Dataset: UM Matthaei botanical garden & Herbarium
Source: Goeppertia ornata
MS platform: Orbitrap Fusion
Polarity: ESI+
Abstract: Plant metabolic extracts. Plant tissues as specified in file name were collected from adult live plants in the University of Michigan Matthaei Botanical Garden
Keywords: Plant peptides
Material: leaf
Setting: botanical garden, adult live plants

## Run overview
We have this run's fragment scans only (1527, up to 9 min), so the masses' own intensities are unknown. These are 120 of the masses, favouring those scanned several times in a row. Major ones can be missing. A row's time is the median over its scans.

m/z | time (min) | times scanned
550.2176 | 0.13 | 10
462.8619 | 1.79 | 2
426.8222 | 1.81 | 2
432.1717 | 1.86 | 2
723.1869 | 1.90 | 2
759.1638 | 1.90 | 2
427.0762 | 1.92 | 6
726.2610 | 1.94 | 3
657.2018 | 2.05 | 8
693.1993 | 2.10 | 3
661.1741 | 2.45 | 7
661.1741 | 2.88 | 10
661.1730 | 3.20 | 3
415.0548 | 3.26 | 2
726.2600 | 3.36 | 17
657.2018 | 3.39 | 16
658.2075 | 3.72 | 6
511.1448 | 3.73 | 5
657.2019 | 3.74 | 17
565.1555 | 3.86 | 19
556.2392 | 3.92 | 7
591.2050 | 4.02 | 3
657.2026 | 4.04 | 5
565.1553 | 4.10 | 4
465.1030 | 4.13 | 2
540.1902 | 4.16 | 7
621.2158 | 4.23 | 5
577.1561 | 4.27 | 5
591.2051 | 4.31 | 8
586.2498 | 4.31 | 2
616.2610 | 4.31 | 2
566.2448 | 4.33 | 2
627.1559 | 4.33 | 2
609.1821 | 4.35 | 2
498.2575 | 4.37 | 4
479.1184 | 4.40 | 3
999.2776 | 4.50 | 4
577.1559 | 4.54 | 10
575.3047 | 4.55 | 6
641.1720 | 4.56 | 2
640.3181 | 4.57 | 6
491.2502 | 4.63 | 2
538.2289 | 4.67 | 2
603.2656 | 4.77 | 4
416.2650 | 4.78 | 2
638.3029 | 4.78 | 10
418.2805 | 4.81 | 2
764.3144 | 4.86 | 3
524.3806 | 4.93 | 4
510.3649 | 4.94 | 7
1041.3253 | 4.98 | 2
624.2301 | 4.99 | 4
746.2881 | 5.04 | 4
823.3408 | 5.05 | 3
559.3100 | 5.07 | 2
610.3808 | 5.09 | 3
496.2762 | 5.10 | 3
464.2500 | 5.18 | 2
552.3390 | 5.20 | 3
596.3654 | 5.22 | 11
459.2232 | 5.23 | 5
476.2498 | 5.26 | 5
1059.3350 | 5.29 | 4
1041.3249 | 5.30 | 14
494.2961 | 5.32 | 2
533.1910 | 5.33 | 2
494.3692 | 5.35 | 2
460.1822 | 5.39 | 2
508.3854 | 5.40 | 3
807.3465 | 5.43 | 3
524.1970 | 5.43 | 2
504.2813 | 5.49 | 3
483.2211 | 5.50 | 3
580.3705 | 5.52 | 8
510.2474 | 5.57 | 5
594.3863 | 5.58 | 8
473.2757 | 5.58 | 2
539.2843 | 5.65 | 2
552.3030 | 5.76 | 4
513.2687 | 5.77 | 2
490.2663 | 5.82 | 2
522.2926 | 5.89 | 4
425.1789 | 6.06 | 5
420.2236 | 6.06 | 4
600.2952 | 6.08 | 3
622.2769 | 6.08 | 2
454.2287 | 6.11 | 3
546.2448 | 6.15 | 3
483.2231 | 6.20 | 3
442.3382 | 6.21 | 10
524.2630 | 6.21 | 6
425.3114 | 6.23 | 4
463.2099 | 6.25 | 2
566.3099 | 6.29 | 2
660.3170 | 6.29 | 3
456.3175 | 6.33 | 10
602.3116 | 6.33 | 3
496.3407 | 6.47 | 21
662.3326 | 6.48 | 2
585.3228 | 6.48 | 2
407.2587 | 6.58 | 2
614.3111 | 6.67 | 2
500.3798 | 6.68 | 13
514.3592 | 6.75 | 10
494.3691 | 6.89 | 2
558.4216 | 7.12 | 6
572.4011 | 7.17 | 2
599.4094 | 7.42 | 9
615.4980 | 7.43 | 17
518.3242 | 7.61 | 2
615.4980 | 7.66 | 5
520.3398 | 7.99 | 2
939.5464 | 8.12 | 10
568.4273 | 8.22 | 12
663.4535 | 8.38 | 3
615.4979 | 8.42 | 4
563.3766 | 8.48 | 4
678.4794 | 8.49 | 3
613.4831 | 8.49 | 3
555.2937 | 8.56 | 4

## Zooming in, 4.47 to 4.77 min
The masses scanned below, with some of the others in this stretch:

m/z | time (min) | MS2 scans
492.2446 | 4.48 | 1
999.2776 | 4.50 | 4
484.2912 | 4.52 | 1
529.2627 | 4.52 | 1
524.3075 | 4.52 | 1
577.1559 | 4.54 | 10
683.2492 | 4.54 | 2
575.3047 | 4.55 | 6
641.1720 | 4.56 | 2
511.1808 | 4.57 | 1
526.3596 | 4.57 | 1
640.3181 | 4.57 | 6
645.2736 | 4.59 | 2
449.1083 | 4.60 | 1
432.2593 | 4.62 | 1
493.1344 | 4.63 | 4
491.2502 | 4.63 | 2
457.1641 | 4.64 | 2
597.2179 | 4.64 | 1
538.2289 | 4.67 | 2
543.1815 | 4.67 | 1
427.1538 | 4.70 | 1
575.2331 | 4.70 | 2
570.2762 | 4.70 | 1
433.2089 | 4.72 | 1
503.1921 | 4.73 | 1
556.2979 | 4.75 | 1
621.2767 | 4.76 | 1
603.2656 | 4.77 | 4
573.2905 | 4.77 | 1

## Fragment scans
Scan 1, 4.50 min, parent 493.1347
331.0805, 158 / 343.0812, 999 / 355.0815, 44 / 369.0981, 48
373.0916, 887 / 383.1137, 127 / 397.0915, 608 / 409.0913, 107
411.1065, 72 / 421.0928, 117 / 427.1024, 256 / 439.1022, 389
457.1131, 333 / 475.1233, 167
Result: Composition C23H25O12+; not identified further. Class: Flavonoids.
Fragment ions: 475.1233 C23H23O11+; 457.1131 C23H21O10+; 439.1022 C23H19O9+; 427.1024 C22H19O9+; 421.0928 C23H17O8+; 409.0913 C22H17O8+; 397.0915 C21H17O8+; 383.1137 C21H19O7+; 373.0916 C19H17O8+; 369.0981 C20H17O7+; 355.0815 C19H15O7+; 343.0812 C18H15O7+; 331.0805 C17H15O7+

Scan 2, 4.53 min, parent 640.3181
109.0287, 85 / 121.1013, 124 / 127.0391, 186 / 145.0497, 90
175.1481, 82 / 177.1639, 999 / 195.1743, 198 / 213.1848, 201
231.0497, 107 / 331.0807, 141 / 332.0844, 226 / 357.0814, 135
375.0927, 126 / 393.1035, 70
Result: Likely formula C28H46O15 ([M+NH4]+, ion C28H50NO15+). Class: Prenol lipids.
Fragment ions: 393.1035 C15H21O12+; 331.0807 C17H15O7+; 231.0497 C9H11O7+; 213.1848 C13H25O2+; 195.1743 C13H23O+; 177.1639 C13H21+; 175.1481 C13H19+; 145.0497 C6H9O4+; 127.0391 C6H7O3+; 121.1013 C9H13+; 109.0287 C6H5O2+

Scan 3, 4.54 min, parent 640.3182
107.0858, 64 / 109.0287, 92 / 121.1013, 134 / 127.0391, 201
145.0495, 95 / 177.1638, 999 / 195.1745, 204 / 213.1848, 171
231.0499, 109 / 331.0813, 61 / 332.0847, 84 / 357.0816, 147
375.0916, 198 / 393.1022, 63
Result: Likely formula C28H46O15 ([M+NH4]+, ion C28H50NO15+). Class: Prenol lipids.
Fragment ions: 393.1022 C15H21O12+; 331.0813 C17H15O7+; 231.0499 C9H11O7+; 213.1848 C13H25O2+; 195.1745 C13H23O+; 177.1638 C13H21+; 145.0495 C6H9O4+; 127.0391 C6H7O3+; 121.1013 C9H13+; 109.0287 C6H5O2+; 107.0858 C8H11+

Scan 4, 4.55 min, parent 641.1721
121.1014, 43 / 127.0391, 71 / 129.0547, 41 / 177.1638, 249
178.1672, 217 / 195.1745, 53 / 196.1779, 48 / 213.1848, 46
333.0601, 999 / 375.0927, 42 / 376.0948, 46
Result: Likely formula C28H32O17 ([M+H]+, ion C28H33O17+).
Fragment ions: 375.0927 C15H19O11+; 333.0601 C16H13O8+; 213.1848 C13H25O2+; 195.1745 C13H23O+; 177.1638 C13H21+; 129.0547 C6H9O3+; 127.0391 C6H7O3+; 121.1014 C9H13+

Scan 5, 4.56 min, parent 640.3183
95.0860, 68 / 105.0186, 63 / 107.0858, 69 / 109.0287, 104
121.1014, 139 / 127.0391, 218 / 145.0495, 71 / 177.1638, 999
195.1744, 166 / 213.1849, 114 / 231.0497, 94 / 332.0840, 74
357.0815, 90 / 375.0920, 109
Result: Likely formula C28H46O15 ([M+NH4]+, ion C28H50NO15+). Class: Prenol lipids.
Fragment ions: 231.0497 C9H11O7+; 213.1849 C13H25O2+; 195.1744 C13H23O+; 177.1638 C13H21+; 145.0495 C6H9O4+; 127.0391 C6H7O3+; 121.1014 C9H13+; 109.0287 C6H5O2+; 107.0858 C8H11+; 105.0186 C3H5O4+; 95.0860 C7H11+

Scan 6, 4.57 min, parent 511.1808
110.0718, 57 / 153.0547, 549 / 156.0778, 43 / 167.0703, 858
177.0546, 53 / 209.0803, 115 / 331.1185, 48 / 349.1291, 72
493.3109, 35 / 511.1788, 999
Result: Likely formula C24H30O12 ([M+H]+, ion C24H31O12+). Class: Flavonoids.
Fragment ions: 511.1788 C24H31O12+ precursor; 349.1291 C18H21O7+; 331.1185 C18H19O6+; 209.0803 C11H13O4+; 177.0546 C10H9O3+; 167.0703 C9H11O3+; 153.0547 C8H9O3+
Structure candidates for C24H30O12 [M+H]+, most likely first: plumerubroside, COc1cc(OC2OC(CO)C(O)C(O)C2O)c2c(c1)OC(c1cc(OC)c(O)c(OC)c1)C(O)C2: 0.22; COc1cc(C2Oc3cc(OC4OC(CO)C(O)C(O)C4O)cc(OC)c3CC2O)cc(OC)c1O: 0.09; other: 0.69

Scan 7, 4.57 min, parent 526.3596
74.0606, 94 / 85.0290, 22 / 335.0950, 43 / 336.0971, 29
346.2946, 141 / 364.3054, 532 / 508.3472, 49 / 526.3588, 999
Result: Level 4: C25H51NO10 | [M+H]+.
Fragment ions: 526.3588 C25H52NO10+ precursor; 508.3472 C25H50NO9+; 364.3054 C19H42NO5+; 346.2946 C19H40NO4+; 85.0290 C4H5O2+; 74.0606 C3H8NO+

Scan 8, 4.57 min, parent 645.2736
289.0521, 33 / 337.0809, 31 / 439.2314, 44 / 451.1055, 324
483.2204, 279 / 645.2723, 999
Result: Comes out with scan 2, and together they fit one molecule, C28H46O15, as [M+NH4]+ there and [M+Na]+ here. The ion is then C28H46NaO15+.
Fragment ions: 645.2723 C28H46NaO15+ precursor; 483.2204 C22H36NaO10+; 451.1055 C15H24NaO14+; 439.2314 C21H36NaO8+

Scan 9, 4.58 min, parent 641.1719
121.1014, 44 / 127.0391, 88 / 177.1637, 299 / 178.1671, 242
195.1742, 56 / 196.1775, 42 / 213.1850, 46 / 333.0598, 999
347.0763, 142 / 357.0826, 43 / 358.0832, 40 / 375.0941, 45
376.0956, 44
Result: Likely formula C28H32O17 ([M+H]+, ion C28H33O17+). Class: Flavonoids.
Fragment ions: 375.0941 C15H19O11+; 357.0826 C15H17O10+; 347.0763 C17H15O8+; 333.0598 C16H13O8+; 213.1850 C13H25O2+; 195.1742 C13H23O+; 177.1637 C13H21+; 127.0391 C6H7O3+; 121.1014 C9H13+

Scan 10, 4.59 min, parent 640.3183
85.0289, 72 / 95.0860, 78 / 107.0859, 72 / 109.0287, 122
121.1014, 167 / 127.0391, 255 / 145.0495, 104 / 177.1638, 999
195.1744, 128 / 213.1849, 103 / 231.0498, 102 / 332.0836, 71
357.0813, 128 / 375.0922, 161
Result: Likely formula C28H46O15 ([M+NH4]+, ion C28H50NO15+). Class: Prenol lipids.
Fragment ions: 332.0836 C9H18NO12+; 231.0498 C9H11O7+; 213.1849 C13H25O2+; 195.1744 C13H23O+; 177.1638 C13H21+; 145.0495 C6H9O4+; 127.0391 C6H7O3+; 121.1014 C9H13+; 109.0287 C6H5O2+; 107.0859 C8H11+; 95.0860 C7H11+; 85.0289 C4H5O2+

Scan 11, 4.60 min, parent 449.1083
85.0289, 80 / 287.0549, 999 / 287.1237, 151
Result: [M+H]+ of Kaempferol-3-O-glucoside (C21H20O11); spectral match. O=c1c(OC2OC(CO)C(O)C(O)C2O)c(-c2ccc(O)cc2)oc2cc(O)cc(O)c12 The spectrum does not separate it from Kaempferol-4'-glucoside (O=c1c(O)c(-c2ccc(OC3OC(CO)C(O)C(O)C3O)cc2)oc2cc(O)cc(O)c12).
Fragment ions: 287.0549 C15H11O6+; 85.0289 C4H5O2+

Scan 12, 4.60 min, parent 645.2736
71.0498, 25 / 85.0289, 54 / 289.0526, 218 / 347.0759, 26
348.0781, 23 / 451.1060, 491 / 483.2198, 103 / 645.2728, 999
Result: Elutes with scan 2, and together they fit one molecule, C28H46O15, as [M+NH4]+ there and [M+Na]+ here. That would make the ion C28H46NaO15+.
Fragment ions: 645.2728 C28H46NaO15+ precursor; 483.2198 C22H36NaO10+; 451.1060 C15H24NaO14+; 347.0759 C17H15O8+; 289.0526 C9H14NaO9+; 85.0289 C4H5O2+; 71.0498 C4H7O+

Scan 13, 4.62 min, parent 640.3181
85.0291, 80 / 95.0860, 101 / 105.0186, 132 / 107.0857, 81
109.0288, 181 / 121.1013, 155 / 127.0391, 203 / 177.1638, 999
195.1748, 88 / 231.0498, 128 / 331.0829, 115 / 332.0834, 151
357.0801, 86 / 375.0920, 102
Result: Likely formula C28H46O15 ([M+NH4]+, ion C28H50NO15+). Class: Prenol lipids.
Fragment ions: 332.0834 C9H18NO12+; 331.0829 C17H15O7+; 231.0498 C9H11O7+; 195.1748 C13H23O+; 177.1638 C13H21+; 127.0391 C6H7O3+; 121.1013 C9H13+; 109.0288 C6H5O2+; 107.0857 C8H11+; 105.0186 C3H5O4+; 95.0860 C7H11+; 85.0291 C4H5O2+

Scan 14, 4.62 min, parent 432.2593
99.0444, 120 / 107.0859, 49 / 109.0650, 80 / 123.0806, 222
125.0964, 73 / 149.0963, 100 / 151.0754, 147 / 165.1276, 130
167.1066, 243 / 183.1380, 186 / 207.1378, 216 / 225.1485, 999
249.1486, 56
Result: Composition C21H38NO8+; not identified further. Class: Prenol lipids. This scan alone may not settle the call.
Fragment ions: 225.1485 C13H21O3+; 207.1378 C13H19O2+; 183.1380 C11H19O2+; 167.1066 C10H15O2+; 165.1276 C11H17O+; 151.0754 C9H11O2+; 149.0963 C10H13O+; 125.0964 C8H13O+; 123.0806 C8H11O+; 109.0650 C7H9O+; 107.0859 C8H11+; 99.0444 C5H7O2+

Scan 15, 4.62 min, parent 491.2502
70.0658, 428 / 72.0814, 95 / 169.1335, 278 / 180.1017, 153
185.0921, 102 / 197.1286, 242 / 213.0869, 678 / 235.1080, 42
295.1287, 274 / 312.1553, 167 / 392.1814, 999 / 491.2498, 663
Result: Likely formula C24H34N4O7 ([M+H]+, ion C24H35N4O7+).
Fragment ions: 491.2498 C24H35N4O7+ precursor; 392.1814 C19H26N3O6+; 312.1553 C14H22N3O5+; 295.1287 C14H19N2O5+; 235.1080 C12H15N2O3+; 213.0869 C9H13N2O4+; 197.1286 C10H17N2O2+; 185.0921 C8H13N2O3+; 180.1017 C10H14NO2+; 169.1335 C9H17N2O+; 72.0814 C4H10N+; 70.0658 C4H8N+
Structure candidates for C24H34N4O7 [M+H]+, most likely first: COC(=O)C(Cc1ccccc1)NC(=O)C(CC(=O)O)NC(=O)C1CCCN1C(=O)C(N)C(C)C (in silico): 0.21; other: 0.79

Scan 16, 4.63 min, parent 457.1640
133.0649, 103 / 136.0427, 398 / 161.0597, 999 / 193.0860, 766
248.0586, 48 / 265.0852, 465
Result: Ranked ion formulas (unconfirmed): C20H29N2O8S+, score 0.68. Top candidate: [M+H]+ of C20H28N2O8S. Assuming C20H29N2O8S+: fragment formulas: 265.0852 C9H17N2O5S+, 248.0586 C9H14NO5S+, 193.0860 C11H13O3+, 161.0597 C10H9O2+, 136.0427 C4H10NO2S+, 133.0649 C9H9O+. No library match.

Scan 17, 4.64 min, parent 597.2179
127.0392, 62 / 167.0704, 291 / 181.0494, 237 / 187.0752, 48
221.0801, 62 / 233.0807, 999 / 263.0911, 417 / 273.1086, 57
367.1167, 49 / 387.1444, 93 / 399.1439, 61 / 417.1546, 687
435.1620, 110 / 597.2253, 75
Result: Tentatively COc1cc(C(=O)C2COC(c3cc(OC)c(OC4OC(CO)C(O)C(O)C4O)c(OC)c3)C2CO)cc(OC)c1O or a related isomer (C28H36O14, [M+H]+). Class: Lignan glycosides.
Fragment ions: 597.2253 C28H37O14+ precursor; 417.1546 C22H25O8+; 399.1439 C22H23O7+; 387.1444 C21H23O7+; 263.0911 C14H15O5+; 233.0807 C13H13O4+; 187.0752 C12H11O2+; 181.0494 C9H9O4+; 167.0704 C9H11O3+; 127.0392 C6H7O3+

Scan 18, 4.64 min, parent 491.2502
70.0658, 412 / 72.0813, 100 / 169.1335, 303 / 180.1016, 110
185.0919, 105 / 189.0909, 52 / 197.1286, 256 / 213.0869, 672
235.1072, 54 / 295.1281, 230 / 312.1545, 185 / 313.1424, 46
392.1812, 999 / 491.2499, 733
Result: Likely formula C24H34N4O7 ([M+H]+, ion C24H35N4O7+).
Fragment ions: 491.2499 C24H35N4O7+ precursor; 392.1812 C19H26N3O6+; 235.1072 C12H15N2O3+; 213.0869 C9H13N2O4+; 197.1286 C10H17N2O2+; 189.0909 C12H13O2+; 185.0919 C8H13N2O3+; 180.1016 C10H14NO2+; 169.1335 C9H17N2O+; 72.0813 C4H10N+; 70.0658 C4H8N+
Structure candidates for C24H34N4O7 [M+H]+, most likely first: COC(=O)C(Cc1ccccc1)NC(=O)C(CC(=O)O)NC(=O)C1CCCN1C(=O)C(N)C(C)C (in silico): 0.21; other: 0.79

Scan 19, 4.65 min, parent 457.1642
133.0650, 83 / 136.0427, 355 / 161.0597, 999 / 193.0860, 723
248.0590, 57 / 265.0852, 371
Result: Likely formula C28H24O6 ([M+H]+, ion C28H25O6+). This scan alone may not settle the call.
Fragment ions: 193.0860 C11H13O3+; 161.0597 C10H9O2+; 133.0650 C9H9O+

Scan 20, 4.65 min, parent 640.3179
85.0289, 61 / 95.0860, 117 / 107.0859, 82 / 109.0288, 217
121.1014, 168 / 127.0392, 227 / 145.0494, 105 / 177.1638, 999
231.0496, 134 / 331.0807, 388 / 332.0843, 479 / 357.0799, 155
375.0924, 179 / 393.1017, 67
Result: Likely formula C28H46O15 ([M+NH4]+, ion C28H50NO15+). Class: Prenol lipids.
Fragment ions: 331.0807 C17H15O7+; 231.0496 C9H11O7+; 177.1638 C13H21+; 145.0494 C6H9O4+; 127.0392 C6H7O3+; 121.1014 C9H13+; 109.0288 C6H5O2+; 107.0859 C8H11+; 95.0860 C7H11+; 85.0289 C4H5O2+

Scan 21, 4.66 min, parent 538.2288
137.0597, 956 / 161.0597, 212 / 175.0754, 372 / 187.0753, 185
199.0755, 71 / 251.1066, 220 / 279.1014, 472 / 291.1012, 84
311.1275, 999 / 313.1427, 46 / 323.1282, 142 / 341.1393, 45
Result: C26H32O11, [M+NH4]+: Dehydrodiconiferyl alcohol 4-O-beta-D-glucopyranoside or an isomer (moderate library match). COc1cc(C2Oc3c(OC)cc(C=CCO)cc3C2CO)ccc1OC1OC(CO)C(O)C(O)C1O. Belongs to Phenylpropanoids and polyketides / 2-arylbenzofuran flavonoids.
Fragment ions: 341.1393 C20H21O5+; 311.1275 C19H19O4+; 291.1012 C19H15O3+; 279.1014 C18H15O3+; 251.1066 C17H15O2+; 199.0755 C13H11O2+; 187.0753 C12H11O2+; 175.0754 C11H11O2+; 161.0597 C10H9O2+; 137.0597 C8H9O2+

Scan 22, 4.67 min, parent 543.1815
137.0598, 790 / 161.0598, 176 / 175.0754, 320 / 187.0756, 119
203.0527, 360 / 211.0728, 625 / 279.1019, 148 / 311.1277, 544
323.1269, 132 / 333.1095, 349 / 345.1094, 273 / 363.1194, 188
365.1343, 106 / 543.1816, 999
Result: Tentatively COc1cc(C2Oc3c(OC)cc(C=CCOC4OC(CO)C(O)C(O)C4O)cc3C2CO)ccc1O or a related isomer (C26H32O11, [M+Na]+).
Fragment ions: 543.1816 C26H32NaO11+ precursor; 345.1094 C20H18NaO4+; 333.1095 C19H18NaO4+; 323.1269 C18H20NaO4+; 311.1277 C19H19O4+; 279.1019 C18H15O3+; 211.0728 C12H12NaO2+; 203.0527 C6H12NaO6+; 187.0756 C12H11O2+; 175.0754 C11H11O2+; 161.0598 C10H9O2+; 137.0598 C8H9O2+
Structure candidates for C26H32O11 [M+Na]+, most likely first: COc1cc(C2Oc3c(OC)cc(C=CCOC4OC(CO)C(O)C(O)C4O)cc3C2CO)ccc1O: 0.35; Dehydrodiconiferyl alcohol 4-O-beta-D-glucopyranoside, COc1cc(C2Oc3c(OC)cc(C=CCO)cc3C2CO)ccc1OC1OC(CO)C(O)C(O)C1O: 0.08; other: 0.57

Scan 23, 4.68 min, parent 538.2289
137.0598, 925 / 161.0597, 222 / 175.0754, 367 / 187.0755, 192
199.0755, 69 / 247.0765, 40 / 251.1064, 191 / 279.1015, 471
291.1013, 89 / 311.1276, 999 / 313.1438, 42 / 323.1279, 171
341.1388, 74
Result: C26H32O11, [M+NH4]+: Dehydrodiconiferyl alcohol 4-O-beta-D-glucopyranoside or an isomer (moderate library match). C(O)C1c2cc(C=CCO)cc(OC)c2OC1c1ccc(OC2OC(CO)C(O)C(O)C2O)c(OC)c1. Class: Phenylpropanoids and polyketides / 2-arylbenzofuran flavonoids.
Fragment ions: 341.1388 C20H21O5+; 311.1276 C19H19O4+; 291.1013 C19H15O3+; 279.1015 C18H15O3+; 251.1064 C17H15O2+; 247.0765 C17H11O2+; 199.0755 C13H11O2+; 187.0755 C12H11O2+; 175.0754 C11H11O2+; 161.0597 C10H9O2+; 137.0598 C8H9O2+

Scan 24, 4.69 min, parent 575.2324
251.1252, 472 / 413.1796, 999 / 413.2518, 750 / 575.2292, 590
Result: Likely formula C24H40O14 ([M+Na]+, ion C24H40NaO14+). This scan alone may not settle the call.
Fragment ions: 575.2292 C24H40NaO14+ precursor; 413.2518 C20H38NaO7+; 413.1796 C18H30NaO9+; 251.1252 C12H20NaO4+

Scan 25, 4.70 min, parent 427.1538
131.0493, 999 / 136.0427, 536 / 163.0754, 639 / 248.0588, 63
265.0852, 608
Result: Ranked ion formulas (unconfirmed): C19H27N2O7S+, score 0.72. Top candidate: [M+H]+ of C19H26N2O7S. Assuming C19H27N2O7S+: assigned product ions: 265.0852 C9H17N2O5S+, 248.0588 C9H14NO5S+, 163.0754 C10H11O2+, 136.0427 C4H10NO2S+, 131.0493 C9H7O+. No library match.

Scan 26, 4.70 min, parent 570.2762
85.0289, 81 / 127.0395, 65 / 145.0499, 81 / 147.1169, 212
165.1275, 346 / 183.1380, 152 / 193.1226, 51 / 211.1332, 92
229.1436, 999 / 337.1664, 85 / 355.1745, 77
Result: Elutes with scan 24, and the two masses fit one molecule, C24H40O14, as [M+Na]+ there and [M+NH4]+ here. So this ion is probably C24H44NO14+.
Fragment ions: 229.1436 C12H21O4+; 211.1332 C12H19O3+; 193.1226 C12H17O2+; 183.1380 C11H19O2+; 165.1275 C11H17O+; 147.1169 C11H15+; 145.0499 C6H9O4+; 127.0395 C6H7O3+; 85.0289 C4H5O2+

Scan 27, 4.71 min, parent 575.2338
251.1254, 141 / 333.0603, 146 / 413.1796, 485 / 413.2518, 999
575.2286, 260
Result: Best ion formula, uncertain: C24H40NaO14+. This scan alone may not settle the call.
Fragment ions: 575.2286 C24H40NaO14+ precursor; 413.2518 C20H38NaO7+; 413.1796 C18H30NaO9+; 251.1254 C12H20NaO4+

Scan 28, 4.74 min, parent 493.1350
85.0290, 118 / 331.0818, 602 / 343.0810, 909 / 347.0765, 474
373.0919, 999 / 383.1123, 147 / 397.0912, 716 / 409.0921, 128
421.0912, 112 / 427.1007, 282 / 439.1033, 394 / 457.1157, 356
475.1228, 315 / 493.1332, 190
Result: Composition C23H25O12+; not identified further. Class: Flavonoids.
Fragment ions: 493.1332 C23H25O12+ precursor; 475.1228 C23H23O11+; 439.1033 C23H19O9+; 421.0912 C23H17O8+; 409.0921 C22H17O8+; 397.0912 C21H17O8+; 383.1123 C21H19O7+; 373.0919 C19H17O8+; 347.0765 C17H15O8+; 343.0810 C18H15O7+; 331.0818 C17H15O7+; 85.0290 C4H5O2+

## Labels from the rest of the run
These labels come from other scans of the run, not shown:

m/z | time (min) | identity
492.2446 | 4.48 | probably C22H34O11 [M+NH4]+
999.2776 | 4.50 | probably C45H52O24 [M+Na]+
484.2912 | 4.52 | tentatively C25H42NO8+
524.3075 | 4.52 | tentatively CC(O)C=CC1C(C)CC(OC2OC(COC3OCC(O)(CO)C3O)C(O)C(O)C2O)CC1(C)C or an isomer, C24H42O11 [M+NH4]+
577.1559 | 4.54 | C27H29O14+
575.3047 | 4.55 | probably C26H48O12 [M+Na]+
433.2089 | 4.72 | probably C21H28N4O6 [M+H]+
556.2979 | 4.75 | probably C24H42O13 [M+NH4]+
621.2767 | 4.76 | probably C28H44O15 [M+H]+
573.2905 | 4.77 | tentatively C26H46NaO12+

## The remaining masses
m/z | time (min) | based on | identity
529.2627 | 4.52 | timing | probably [M+Na]+ of the molecule that gives 524.3075 (C24H42O11)
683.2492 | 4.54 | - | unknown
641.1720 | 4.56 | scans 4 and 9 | probably C28H32O17 [M+H]+
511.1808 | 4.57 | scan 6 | probably C24H30O12 [M+H]+
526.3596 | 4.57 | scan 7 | probably C25H51NO10 [M+H]+
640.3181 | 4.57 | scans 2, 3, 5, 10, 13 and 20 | probably C28H46O15 [M+NH4]+
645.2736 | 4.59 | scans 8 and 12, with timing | probably [M+Na]+ of the molecule that gives 640.3181 (C28H46O15)
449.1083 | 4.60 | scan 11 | putatively Kaempferol-3-O-glucoside or an isomer, C21H20O11 [M+H]+
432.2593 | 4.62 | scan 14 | probably C21H38NO8+
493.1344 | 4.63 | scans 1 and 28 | C23H25O12+
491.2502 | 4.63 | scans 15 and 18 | probably C24H34N4O7 [M+H]+
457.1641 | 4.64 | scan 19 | probably C28H24O6 [M+H]+
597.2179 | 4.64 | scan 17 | tentatively COc1cc(C(=O)C2COC(c3cc(OC)c(OC4OC(CO)C(O)C(O)C4O)c(OC)c3)C2CO)cc(OC)c1O or an isomer, C28H36O14 [M+H]+
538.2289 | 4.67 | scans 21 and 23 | tentatively Dehydrodiconiferyl alcohol 4-O-beta-D-glucopyranoside or an isomer, C26H32O11 [M+NH4]+
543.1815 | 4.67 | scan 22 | tentatively COc1cc(C2Oc3c(OC)cc(C=CCOC4OC(CO)C(O)C(O)C4O)cc3C2CO)ccc1O or an isomer, C26H32O11 [M+Na]+
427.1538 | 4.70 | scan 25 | unknown
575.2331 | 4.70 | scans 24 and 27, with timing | probably [M+Na]+ of the molecule that gives 570.2762 (C24H40O14)
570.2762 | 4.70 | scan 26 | probably C24H40O14 [M+NH4]+
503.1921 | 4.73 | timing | probably [M+H-H2O]+ of the molecule that gives 538.2289 (C26H32O11)
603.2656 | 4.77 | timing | probably [M+H-H2O]+ of the molecule that gives 621.2767 (C28H44O15)

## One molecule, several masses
- At 4.52 min, 2 masses probably come from one molecule, tentatively CC(O)C=CC1C(C)CC(OC2OC(COC3OCC(O)(CO)C3O)C(O)C(O)C2O)CC1(C)C or an isomer (C24H42O11): 524.3075 [M+NH4]+ and 529.2627 [M+Na]+.
- At 4.57 min, 2 masses probably come from one molecule, C28H46O15: 640.3181 [M+NH4]+ and 645.2736 [M+Na]+.
- At 4.67 min, 2 masses probably come from one molecule, tentatively Dehydrodiconiferyl alcohol 4-O-beta-D-glucopyranoside or an isomer (C26H32O11): 538.2289 [M+NH4]+ and 503.1921 [M+H-H2O]+.
- At 4.70 min, 2 masses probably come from one molecule, C24H40O14: 570.2762 [M+NH4]+ and 575.2331 [M+Na]+.
- At 4.76 min, 2 masses probably come from one molecule, C28H44O15: 621.2767 [M+H]+ and 603.2656 [M+H-H2O]+.